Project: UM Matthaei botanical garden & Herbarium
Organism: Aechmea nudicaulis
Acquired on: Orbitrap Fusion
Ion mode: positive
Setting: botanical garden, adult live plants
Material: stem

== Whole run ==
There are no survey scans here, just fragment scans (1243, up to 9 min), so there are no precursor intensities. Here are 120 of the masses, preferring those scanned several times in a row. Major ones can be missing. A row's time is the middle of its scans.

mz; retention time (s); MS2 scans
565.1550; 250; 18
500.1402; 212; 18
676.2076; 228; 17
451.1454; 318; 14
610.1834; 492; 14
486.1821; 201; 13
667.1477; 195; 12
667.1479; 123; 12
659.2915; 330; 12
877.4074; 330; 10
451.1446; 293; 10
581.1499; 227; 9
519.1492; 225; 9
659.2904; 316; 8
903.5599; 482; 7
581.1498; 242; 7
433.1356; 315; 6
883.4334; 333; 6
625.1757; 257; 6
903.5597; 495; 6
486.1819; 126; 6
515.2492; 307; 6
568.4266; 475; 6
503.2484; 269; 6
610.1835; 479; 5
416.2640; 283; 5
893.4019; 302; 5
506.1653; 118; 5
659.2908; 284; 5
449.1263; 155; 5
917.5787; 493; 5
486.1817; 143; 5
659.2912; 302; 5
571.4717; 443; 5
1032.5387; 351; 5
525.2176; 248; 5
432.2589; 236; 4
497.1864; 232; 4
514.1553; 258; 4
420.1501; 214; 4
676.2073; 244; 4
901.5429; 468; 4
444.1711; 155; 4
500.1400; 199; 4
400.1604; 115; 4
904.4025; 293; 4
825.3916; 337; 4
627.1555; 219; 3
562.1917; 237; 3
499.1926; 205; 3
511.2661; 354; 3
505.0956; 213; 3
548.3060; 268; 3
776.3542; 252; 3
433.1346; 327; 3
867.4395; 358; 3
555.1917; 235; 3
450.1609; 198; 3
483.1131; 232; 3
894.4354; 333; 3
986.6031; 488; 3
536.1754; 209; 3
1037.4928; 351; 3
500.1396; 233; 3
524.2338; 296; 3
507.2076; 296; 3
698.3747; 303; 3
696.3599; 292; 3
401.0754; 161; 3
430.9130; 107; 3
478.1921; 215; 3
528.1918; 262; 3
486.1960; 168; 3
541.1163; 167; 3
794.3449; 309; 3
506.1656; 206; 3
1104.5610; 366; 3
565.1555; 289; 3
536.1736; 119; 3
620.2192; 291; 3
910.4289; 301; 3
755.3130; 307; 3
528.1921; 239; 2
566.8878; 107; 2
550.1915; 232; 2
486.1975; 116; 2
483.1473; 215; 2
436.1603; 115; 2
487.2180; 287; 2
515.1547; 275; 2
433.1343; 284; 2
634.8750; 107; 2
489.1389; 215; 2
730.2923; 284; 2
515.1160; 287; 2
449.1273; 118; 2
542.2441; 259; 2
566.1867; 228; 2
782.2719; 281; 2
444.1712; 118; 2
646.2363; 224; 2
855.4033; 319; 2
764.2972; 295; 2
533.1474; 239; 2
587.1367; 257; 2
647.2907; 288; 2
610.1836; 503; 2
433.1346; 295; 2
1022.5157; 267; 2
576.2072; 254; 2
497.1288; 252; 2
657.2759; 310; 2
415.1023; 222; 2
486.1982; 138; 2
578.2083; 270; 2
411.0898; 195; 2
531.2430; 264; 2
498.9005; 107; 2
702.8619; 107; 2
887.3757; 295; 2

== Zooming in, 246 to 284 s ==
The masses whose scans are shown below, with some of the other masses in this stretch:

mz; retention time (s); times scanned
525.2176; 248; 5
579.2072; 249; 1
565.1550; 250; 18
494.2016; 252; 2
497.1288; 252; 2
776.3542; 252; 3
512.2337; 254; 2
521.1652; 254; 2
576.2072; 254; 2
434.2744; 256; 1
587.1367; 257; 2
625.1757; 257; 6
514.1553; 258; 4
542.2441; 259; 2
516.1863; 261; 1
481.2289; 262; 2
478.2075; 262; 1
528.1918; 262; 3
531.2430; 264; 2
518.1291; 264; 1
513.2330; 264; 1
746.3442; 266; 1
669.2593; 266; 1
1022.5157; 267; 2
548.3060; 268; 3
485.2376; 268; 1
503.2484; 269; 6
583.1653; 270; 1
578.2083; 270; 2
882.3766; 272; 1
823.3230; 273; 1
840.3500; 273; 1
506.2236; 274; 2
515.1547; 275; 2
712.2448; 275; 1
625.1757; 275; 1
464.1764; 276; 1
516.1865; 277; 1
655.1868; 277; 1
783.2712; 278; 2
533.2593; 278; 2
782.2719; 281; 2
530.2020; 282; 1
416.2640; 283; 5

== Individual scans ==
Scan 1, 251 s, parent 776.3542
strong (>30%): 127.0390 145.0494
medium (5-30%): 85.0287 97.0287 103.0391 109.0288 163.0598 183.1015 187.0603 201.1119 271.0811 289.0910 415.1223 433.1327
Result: By mass alone: 109.0288 C6H5O2+, 103.0391 C4H7O3+, 97.0287 C5H5O2+, 85.0287 C4H5O2+.

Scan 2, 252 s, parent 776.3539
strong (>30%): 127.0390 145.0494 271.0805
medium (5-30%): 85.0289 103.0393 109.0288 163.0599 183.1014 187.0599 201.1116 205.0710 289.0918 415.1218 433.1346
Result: By mass alone: 109.0288 C6H5O2+, 103.0393 C4H7O3+, 85.0289 C4H5O2+.

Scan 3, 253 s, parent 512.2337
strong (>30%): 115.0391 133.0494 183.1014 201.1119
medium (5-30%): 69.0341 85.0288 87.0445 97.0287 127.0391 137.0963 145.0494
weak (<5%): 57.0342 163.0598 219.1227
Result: Likely formula C21H34O13 ([M+NH4]+, ion C21H38NO13+).
Peak formulas, by exact mass: 219.1227: C10H19O5+; 201.1119: C10H17O4+; 183.1014: C10H15O3+; 163.0598: C6H11O5+; 137.0963: C9H13O+; 133.0494: C5H9O4+; 115.0391: C5H7O3+; 97.0287: C5H5O2+; 87.0445: C4H7O2+; 85.0288: C4H5O2+; 69.0341: C4H5O+

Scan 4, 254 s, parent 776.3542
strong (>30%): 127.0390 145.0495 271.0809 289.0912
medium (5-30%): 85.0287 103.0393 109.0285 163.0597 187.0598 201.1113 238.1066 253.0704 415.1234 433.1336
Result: By mass alone: 109.0285 C6H5O2+, 103.0393 C4H7O3+, 85.0287 C4H5O2+.

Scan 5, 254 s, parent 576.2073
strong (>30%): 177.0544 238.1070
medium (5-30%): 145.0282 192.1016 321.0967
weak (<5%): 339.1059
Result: Likely formula C28H33NO12 ([M+H]+, ion C28H34NO12+).
Peak formulas, by exact mass: 321.0967: C16H17O7+; 238.1070: C12H16NO4+; 192.1016: C11H14NO2+; 177.0544: C10H9O3+; 145.0282: C9H5O2+

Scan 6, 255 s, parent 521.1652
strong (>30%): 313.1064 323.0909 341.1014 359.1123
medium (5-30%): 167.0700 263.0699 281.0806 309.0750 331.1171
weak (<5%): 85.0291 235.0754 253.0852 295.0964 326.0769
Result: Composition C25H29O12+; not identified further.
Peak formulas, by exact mass: 359.1123: C19H19O7+ (C6H10O5 lost); 341.1014: C19H17O6+ (C6H12O6 lost); 331.1171: C18H19O6+ (C7H10O6 lost); 323.0909: C19H15O5+ (C6H14O7 lost); 313.1064: C18H17O5+; 309.0750: C18H13O5+; 281.0806: C17H13O4+; 263.0699: C17H11O3+; 253.0852: C16H13O3+; 235.0754: C16H11O2+; 167.0700: C9H11O3+

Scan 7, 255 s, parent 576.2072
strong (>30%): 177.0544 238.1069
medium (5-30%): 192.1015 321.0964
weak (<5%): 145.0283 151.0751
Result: Likely formula C28H33NO12 ([M+H]+, ion C28H34NO12+).
Peak formulas, by exact mass: 321.0964: C16H17O7+; 238.1069: C12H16NO4+; 192.1015: C11H14NO2+; 177.0544: C10H9O3+

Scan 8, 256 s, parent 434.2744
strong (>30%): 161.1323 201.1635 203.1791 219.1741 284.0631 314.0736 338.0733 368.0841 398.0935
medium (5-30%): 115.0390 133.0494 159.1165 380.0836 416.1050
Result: Likely formula C21H36O8 ([M+NH4]+, ion C21H40NO8+).
Peak formulas, by exact mass: 219.1741: C15H23O+; 203.1791: C15H23+; 201.1635: C15H21+; 161.1323: C12H17+; 159.1165: C12H15+; 133.0494: C5H9O4+; 115.0390: C5H7O3+
Structure candidates for C21H36O8 [M+NH4]+, most likely first: C=C1CCC(O)C2(C)CCC(C(C)(C)O)C(OC3OC(CO)C(O)C(O)C3O)C12 0.20; C=C1CCC(O)C2C(C)CC(C(C)(C)O)C(OC3OC(CO)C(O)C(O)C3O)C12 0.05; not listed 0.75

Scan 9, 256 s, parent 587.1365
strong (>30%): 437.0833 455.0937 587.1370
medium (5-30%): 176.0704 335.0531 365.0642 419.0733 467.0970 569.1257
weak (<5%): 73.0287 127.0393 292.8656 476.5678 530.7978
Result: [M+Na]+ of C26H28O14. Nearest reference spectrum Isovitexin 2''-O-arabinoside, O=c1cc(-c2ccc(O)cc2)oc2cc(O)c(C3OC(CO)C(O)C(O)C3OC3OCC(O)C(O)C3O)c(O)c12; the fit is partial, so an isomer is as likely.
Peak formulas, by exact mass: 587.1370: precursor; 569.1257: C26H26NaO13+ (H2O lost); 467.0970: C24H19O10+; 455.0937: C21H20NaO10+ (C5H8O4 lost); 437.0833: C21H18NaO9+ (C5H10O5 lost); 419.0733: C21H16NaO8+ (C5H12O6 lost); 73.0287: C3H5O2+

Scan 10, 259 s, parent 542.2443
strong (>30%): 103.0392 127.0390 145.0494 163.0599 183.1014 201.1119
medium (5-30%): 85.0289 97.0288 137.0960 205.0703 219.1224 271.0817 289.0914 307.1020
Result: Likely formula C22H36O14 ([M+NH4]+, ion C22H40NO14+).
Peak formulas, by exact mass: 307.1020: C12H19O9+; 289.0914: C12H17O8+; 271.0817: C12H15O7+; 219.1224: C10H19O5+; 205.0703: C8H13O6+; 201.1119: C10H17O4+; 183.1014: C10H15O3+; 163.0599: C6H11O5+; 137.0960: C9H13O+; 103.0392: C4H7O3+; 97.0288: C5H5O2+; 85.0289: C4H5O2+

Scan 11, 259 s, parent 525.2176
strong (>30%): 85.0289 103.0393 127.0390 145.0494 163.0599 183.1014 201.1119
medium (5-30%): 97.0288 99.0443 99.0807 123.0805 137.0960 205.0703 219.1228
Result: Composition C22H37O14+; not identified further.
Peak formulas, by exact mass: 219.1228: C10H19O5+; 205.0703: C8H13O6+; 201.1119: C10H17O4+; 183.1014: C10H15O3+; 163.0599: C6H11O5+; 137.0960: C9H13O+; 123.0805: C8H11O+; 103.0393: C4H7O3+; 99.0807: C6H11O+; 99.0443: C5H7O2+; 97.0288: C5H5O2+; 85.0289: C4H5O2+

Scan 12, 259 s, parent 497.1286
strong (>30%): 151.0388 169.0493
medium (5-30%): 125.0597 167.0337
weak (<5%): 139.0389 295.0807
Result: Likely formula C22H24O13 ([M+H]+, ion C22H25O13+).
Peak formulas, by exact mass: 169.0493: C8H9O4+; 167.0337: C8H7O4+; 151.0388: C8H7O3+; 125.0597: C7H9O2+

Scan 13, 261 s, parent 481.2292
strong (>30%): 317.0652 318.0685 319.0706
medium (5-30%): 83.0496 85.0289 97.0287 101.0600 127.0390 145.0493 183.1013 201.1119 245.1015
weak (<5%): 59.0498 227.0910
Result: Tentative composition C22H33N4O8+. This scan alone may not settle the call.

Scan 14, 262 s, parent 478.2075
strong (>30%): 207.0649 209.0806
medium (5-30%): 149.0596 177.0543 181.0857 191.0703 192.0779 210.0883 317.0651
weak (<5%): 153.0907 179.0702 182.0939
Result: Tentative composition C24H32NO9+.
Peak formulas, by exact mass: 317.0651: C16H13O7+ (C8H19NO2 lost); 210.0883: C11H14O4+•; 209.0806: C11H13O4+; 207.0649: C11H11O4+; 192.0779: C11H12O3+•; 191.0703: C11H11O3+; 181.0857: C10H13O3+; 179.0702: C10H11O3+; 177.0543: C10H9O3+; 153.0907: C9H13O2+; 149.0596: C9H9O2+

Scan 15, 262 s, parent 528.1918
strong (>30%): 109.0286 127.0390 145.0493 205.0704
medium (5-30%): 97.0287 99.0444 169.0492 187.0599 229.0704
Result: Tentatively CC(=O)OCC1OC(OC2(COC(C)=O)OC(CO)C(O)C2O)C(OC(C)=O)C(OC(C)=O)C1O or a related isomer (C20H30O15, [M+NH4]+).
Peak formulas, by exact mass: 229.0704: C10H13O6+; 205.0704: C8H13O6+; 187.0599: C8H11O5+; 169.0492: C8H9O4+; 109.0286: C6H5O2+; 99.0444: C5H7O2+; 97.0287: C5H5O2+
Structure candidates for C20H30O15 [M+NH4]+, most likely first: CC(=O)OCC1OC(OC2(COC(C)=O)OC(CO)C(O)C2O)C(OC(C)=O)C(OC(C)=O)C1O 0.22; CC(=O)OC1C(OC2(CO)OC(CO)C(OC(C)=O)C2OC(C)=O)OC(CO)C(O)C1OC(C)=O 0.05; CC(=O)OCC1OC(OC2OC(COC(C)=O)C(OC(C)=O)C(OC(C)=O)C2O)C(O)C(O)C1O 0.04; not listed 0.69

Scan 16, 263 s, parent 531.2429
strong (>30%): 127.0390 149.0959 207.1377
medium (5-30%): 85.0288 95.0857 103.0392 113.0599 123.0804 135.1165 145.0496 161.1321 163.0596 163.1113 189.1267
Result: Composition C25H39O12+; not identified further.
Peak formulas, by exact mass: 207.1377: C13H19O2+; 189.1267: C13H17O+; 163.1113: C11H15O+; 163.0596: C6H11O5+; 161.1321: C12H17+; 149.0959: C10H13O+; 135.1165: C10H15+; 123.0804: C8H11O+; 113.0599: C6H9O2+; 103.0392: C4H7O3+; 95.0857: C7H11+; 85.0288: C4H5O2+

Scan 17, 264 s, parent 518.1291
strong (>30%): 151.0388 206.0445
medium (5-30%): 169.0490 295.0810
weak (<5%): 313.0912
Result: Likely formula C24H23NO12 ([M+H]+, ion C24H24NO12+).
Peak formulas, by exact mass: 295.0810: C14H15O7+; 206.0445: C10H8NO4+; 169.0490: C8H9O4+; 151.0388: C8H7O3+

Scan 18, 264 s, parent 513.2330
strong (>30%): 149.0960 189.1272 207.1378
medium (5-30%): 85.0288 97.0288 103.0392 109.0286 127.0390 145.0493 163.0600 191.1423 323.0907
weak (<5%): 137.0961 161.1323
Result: Composition C25H37O11+; not identified further.
Peak formulas, by exact mass: 207.1378: C13H19O2+; 191.1423: C13H19O+; 189.1272: C13H17O+; 163.0600: C6H11O5+; 161.1323: C12H17+; 149.0960: C10H13O+; 137.0961: C9H13O+; 109.0286: C6H5O2+; 103.0392: C4H7O3+; 97.0288: C5H5O2+; 85.0288: C4H5O2+

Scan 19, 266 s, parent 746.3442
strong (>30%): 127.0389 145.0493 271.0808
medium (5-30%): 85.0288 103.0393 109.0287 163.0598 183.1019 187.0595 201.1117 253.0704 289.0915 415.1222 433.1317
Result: By mass alone: 109.0287 C6H5O2+, 103.0393 C4H7O3+, 85.0288 C4H5O2+.

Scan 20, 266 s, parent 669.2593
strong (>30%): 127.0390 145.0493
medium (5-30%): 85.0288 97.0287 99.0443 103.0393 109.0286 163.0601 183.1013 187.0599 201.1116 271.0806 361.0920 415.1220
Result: Level 4: C28H44O18 | [M+H]+.
Peak formulas, by exact mass: 415.1220: C18H23O11+; 361.0920: C18H17O8+; 271.0806: C12H15O7+; 201.1116: C10H17O4+; 187.0599: C8H11O5+; 183.1013: C10H15O3+; 163.0601: C6H11O5+; 109.0286: C6H5O2+; 103.0393: C4H7O3+; 99.0443: C5H7O2+; 97.0287: C5H5O2+; 85.0288: C4H5O2+

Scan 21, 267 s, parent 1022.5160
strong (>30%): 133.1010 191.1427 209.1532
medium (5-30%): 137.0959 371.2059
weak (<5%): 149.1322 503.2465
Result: Tentative composition C48H80NO22+.
Peak formulas, by exact mass: 503.2465: C24H39O11+; 371.2059: C19H31O7+; 209.1532: C13H21O2+; 191.1427: C13H19O+; 149.1322: C11H17+; 137.0959: C9H13O+; 133.1010: C10H13+

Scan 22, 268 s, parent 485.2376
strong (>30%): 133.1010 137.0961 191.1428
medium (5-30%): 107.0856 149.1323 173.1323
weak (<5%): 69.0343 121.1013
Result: Level 3: related to the [M+H]+ ion of Eriojaposide A, CC1=CC(=O)CC(C)(C)C1C=CC(C)OC1OC(COC2OCC(O)C(O)C2O)C(O)C(O)C1O, with -H2O (-18.0106 Da). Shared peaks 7, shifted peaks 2. That gives C24H37O10+. Reads as water lost: an anhydro form, or an in-source dehydration ion of the same compound. Treat the relationship as a lead only.
Peak formulas, by exact mass: 191.1428: C13H19O+; 173.1323: C13H17+; 149.1323: C11H17+; 137.0961: C9H13O+; 133.1010: C10H13+; 121.1013: C9H13+; 107.0856: C8H11+; 69.0343: C4H5O+

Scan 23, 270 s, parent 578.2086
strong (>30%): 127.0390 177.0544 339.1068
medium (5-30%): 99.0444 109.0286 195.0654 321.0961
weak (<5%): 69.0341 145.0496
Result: Tentatively COc1cc(C=CC(=O)OCC2OC(CO)(OC3OC(COC(C)=O)C(O)C(O)C3O)C(O)C2O)ccc1O or a related isomer (C24H32O15, [M+NH4]+).
Peak formulas, by exact mass: 339.1068: C16H19O8+; 321.0961: C16H17O7+; 195.0654: C10H11O4+; 177.0544: C10H9O3+; 109.0286: C6H5O2+; 99.0444: C5H7O2+; 69.0341: C4H5O+
Structure candidates for C24H32O15 [M+NH4]+, most likely first: COc1cc(C=CC(=O)OCC2OC(CO)(OC3OC(COC(C)=O)C(O)C(O)C3O)C(O)C2O)ccc1O 0.23; not listed 0.77

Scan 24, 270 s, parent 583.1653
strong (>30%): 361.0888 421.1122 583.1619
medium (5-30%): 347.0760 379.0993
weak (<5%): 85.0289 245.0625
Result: Appears at about the same time as scan 23, and together they fit one molecule, C24H32O15, as [M+NH4]+ there and [M+Na]+ here. Without that clue: Likely formula C26H30O15 ([M+H]+, ion C26H31O15+). This scan alone may not settle the call.
Peak formulas, by exact mass: 583.1619: precursor; 421.1122: C20H21O10+ (C6H10O5 lost); 347.0760: C17H15O8+; 85.0289: C4H5O2+

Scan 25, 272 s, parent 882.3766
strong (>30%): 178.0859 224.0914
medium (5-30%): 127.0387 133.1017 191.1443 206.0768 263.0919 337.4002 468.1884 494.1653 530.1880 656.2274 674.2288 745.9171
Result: Tentative composition C43H56N5O15+. Another ion of the same compound would help confirm this.
Peak formulas, by exact mass: 674.2288: C30H36N5O13+; 656.2274: C28H38N3O15+; 224.0914: C11H14NO4+; 206.0768: C6H12N3O5+; 178.0859: C10H12NO2+; 133.1017: C10H13+

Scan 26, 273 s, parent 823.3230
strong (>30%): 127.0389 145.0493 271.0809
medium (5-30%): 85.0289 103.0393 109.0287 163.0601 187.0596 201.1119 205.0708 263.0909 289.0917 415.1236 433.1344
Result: By mass alone: 109.0287 C6H5O2+, 103.0393 C4H7O3+, 85.0289 C4H5O2+.

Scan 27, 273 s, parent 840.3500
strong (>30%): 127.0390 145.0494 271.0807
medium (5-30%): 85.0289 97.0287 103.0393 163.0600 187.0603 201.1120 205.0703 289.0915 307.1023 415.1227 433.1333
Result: By mass alone: 103.0393 C4H7O3+, 97.0287 C5H5O2+, 85.0289 C4H5O2+.

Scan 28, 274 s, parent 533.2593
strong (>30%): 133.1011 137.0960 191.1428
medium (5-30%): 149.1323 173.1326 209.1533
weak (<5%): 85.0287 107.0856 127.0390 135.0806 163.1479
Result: Tentatively CC1=CC(=O)CC(C)(C)C1C=CC(C)OC1OC(CO)C(O)C(O)C1OC1OC(CO)C(O)C(O)C1O or a related isomer (C25H40O12, [M+H]+).
Peak formulas, by exact mass: 209.1533: C13H21O2+; 191.1428: C13H19O+; 173.1326: C13H17+; 149.1323: C11H17+; 137.0960: C9H13O+; 135.0806: C9H11O+; 133.1011: C10H13+
Structure candidates for C25H40O12 [M+H]+, most likely first: CC1=CC(=O)CC(C)(C)C1C=CC(C)OC1OC(CO)C(O)C(O)C1OC1OC(CO)C(O)C(O)C1O 0.12; CC1=CC(=O)CC(C)(C)C1C=CC(C)OC1OC(COC2OC(CO)C(O)C(O)C2O)C(O)C(O)C1O 0.11; not listed 0.77

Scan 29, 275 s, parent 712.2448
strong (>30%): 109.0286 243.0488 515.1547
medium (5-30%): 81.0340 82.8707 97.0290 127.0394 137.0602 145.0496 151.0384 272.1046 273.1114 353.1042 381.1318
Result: Tentative composition C32H42NO17+.
Peak formulas, by exact mass: 515.1547: C26H27O11+ (C6H15NO6 lost); 381.1318: C22H21O6+; 273.1114: C16H17O4+; 272.1046: C16H16O4+•; 243.0488: C10H11O7+; 151.0384: C8H7O3+; 137.0602: C8H9O2+; 109.0286: C6H5O2+; 97.0290: C5H5O2+; 81.0340: C5H5O+
Structure candidates for C32H38O17 [M+NH4]+, most likely first: COc1cc(C2C3C(=O)OCC4OC(CO)(OC5OC(CO)C(O)C(O)C5O)C(OC(=O)C3C2c2ccc(O)c(OC)c2)C4O)ccc1O 0.34; Sucrose 1',4'-(4,4'-dihydroxy-3,3'-dimethoxy-b-truxinate), COc1cc(C2C3C(=O)OCC4(OC5OC(CO)C(O)C(O)C5O)OC(CO)C(OC(=O)C3C2c2ccc(O)c(OC)c2)C4O)ccc1O 0.07; not listed 0.59

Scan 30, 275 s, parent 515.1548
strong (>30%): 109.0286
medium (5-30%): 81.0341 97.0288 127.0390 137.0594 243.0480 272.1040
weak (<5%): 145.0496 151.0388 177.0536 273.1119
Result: Level 4: C26H27O11+.
Peak formulas, by exact mass: 273.1119: C16H17O4+; 272.1040: C16H16O4+•; 177.0536: C10H9O3+; 151.0388: C8H7O3+; 137.0594: C8H9O2+; 109.0286: C6H5O2+; 97.0288: C5H5O2+; 81.0341: C5H5O+

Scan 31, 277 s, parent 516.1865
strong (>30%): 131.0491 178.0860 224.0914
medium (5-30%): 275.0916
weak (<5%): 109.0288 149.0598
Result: Composition C26H30NO10+; not identified further.
Peak formulas, by exact mass: 275.0916: C15H15O5+; 224.0914: C11H14NO4+; 178.0860: C10H12NO2+; 131.0491: C9H7O+

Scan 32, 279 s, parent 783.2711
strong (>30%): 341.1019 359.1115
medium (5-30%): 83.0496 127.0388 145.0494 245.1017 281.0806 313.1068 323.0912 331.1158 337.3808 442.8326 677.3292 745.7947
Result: Likely formula C32H44O21 ([M+NH4]+, ion C32H48NO21+). What was isolated is the M+1 isotope of that ion.

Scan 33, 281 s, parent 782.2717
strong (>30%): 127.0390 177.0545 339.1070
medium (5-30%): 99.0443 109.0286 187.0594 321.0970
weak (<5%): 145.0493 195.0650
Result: Likely formula C32H44O21 ([M+NH4]+, ion C32H48NO21+). Class: Cinnamic acids and derivatives.
Peak formulas, by exact mass: 339.1070: C16H19O8+; 321.0970: C16H17O7+; 195.0650: C10H11O4+; 187.0594: C8H11O5+; 177.0545: C10H9O3+; 109.0286: C6H5O2+; 99.0443: C5H7O2+

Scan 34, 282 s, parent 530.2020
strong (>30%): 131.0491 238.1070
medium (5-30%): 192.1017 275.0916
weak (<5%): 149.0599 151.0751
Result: Tentative composition C27H32NO10+. This scan alone may not settle the call.
Peak formulas, by exact mass: 275.0916: C15H15O5+; 238.1070: C12H16NO4+; 192.1017: C11H14NO2+; 151.0751: C9H11O2+; 131.0491: C9H7O+

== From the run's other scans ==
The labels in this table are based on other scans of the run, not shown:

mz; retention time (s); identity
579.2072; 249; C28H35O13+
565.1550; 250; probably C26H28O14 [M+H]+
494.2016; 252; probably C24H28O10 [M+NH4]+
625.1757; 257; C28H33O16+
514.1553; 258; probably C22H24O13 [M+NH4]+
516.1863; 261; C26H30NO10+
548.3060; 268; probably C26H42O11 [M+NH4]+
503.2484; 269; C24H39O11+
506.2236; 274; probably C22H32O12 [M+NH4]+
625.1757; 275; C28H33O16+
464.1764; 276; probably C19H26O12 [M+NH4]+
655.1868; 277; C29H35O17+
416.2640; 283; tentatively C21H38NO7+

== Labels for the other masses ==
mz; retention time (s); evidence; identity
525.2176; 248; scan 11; C22H37O14+
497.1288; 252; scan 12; probably C22H24O13 [M+H]+
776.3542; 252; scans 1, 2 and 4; not assigned
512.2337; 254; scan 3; probably C21H34O13 [M+NH4]+
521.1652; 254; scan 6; C25H29O12+
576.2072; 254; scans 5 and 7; probably C28H33NO12 [M+H]+
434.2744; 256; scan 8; probably C21H36O8 [M+NH4]+
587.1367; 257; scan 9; tentatively Isovitexin 2''-O-arabinoside or an isomer, C26H28O14 [M+Na]+
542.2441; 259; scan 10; probably C22H36O14 [M+NH4]+
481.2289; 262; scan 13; tentatively C22H33N4O8+
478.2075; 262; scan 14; tentatively C24H32NO9+
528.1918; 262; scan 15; tentatively CC(=O)OCC1OC(OC2(COC(C)=O)OC(CO)C(O)C2O)C(OC(C)=O)C(OC(C)=O)C1O or an isomer, C20H30O15 [M+NH4]+
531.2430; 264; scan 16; C25H39O12+
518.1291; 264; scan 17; probably C24H23NO12 [M+H]+
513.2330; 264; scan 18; C25H37O11+
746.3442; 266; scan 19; not assigned
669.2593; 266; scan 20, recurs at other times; probably C28H44O18 [M+H]+ (perhaps background, or a peak's tail)
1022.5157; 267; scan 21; tentatively C48H80NO22+
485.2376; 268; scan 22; C24H37O10+
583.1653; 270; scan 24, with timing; probably C26H30O15 [M+H]+, though it may just be [M+Na]+ of the molecule that gives 578.2083 (C24H32O15)
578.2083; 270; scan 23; tentatively COc1cc(C=CC(=O)OCC2OC(CO)(OC3OC(COC(C)=O)C(O)C(O)C3O)C(O)C2O)ccc1O or an isomer, C24H32O15 [M+NH4]+
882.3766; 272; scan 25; tentatively C43H56N5O15+
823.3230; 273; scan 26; not assigned
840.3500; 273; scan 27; not assigned
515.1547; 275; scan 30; C26H27O11+
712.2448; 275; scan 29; tentatively C32H42NO17+
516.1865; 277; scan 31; C26H30NO10+
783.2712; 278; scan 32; perhaps an isotope peak of C32H48NO21+
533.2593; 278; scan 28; tentatively CC1=CC(=O)CC(C)(C)C1C=CC(C)OC1OC(CO)C(O)C(O)C1OC1OC(CO)C(O)C(O)C1O or an isomer, C25H40O12 [M+H]+
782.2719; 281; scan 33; probably C32H44O21 [M+NH4]+
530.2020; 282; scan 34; tentatively C27H32NO10+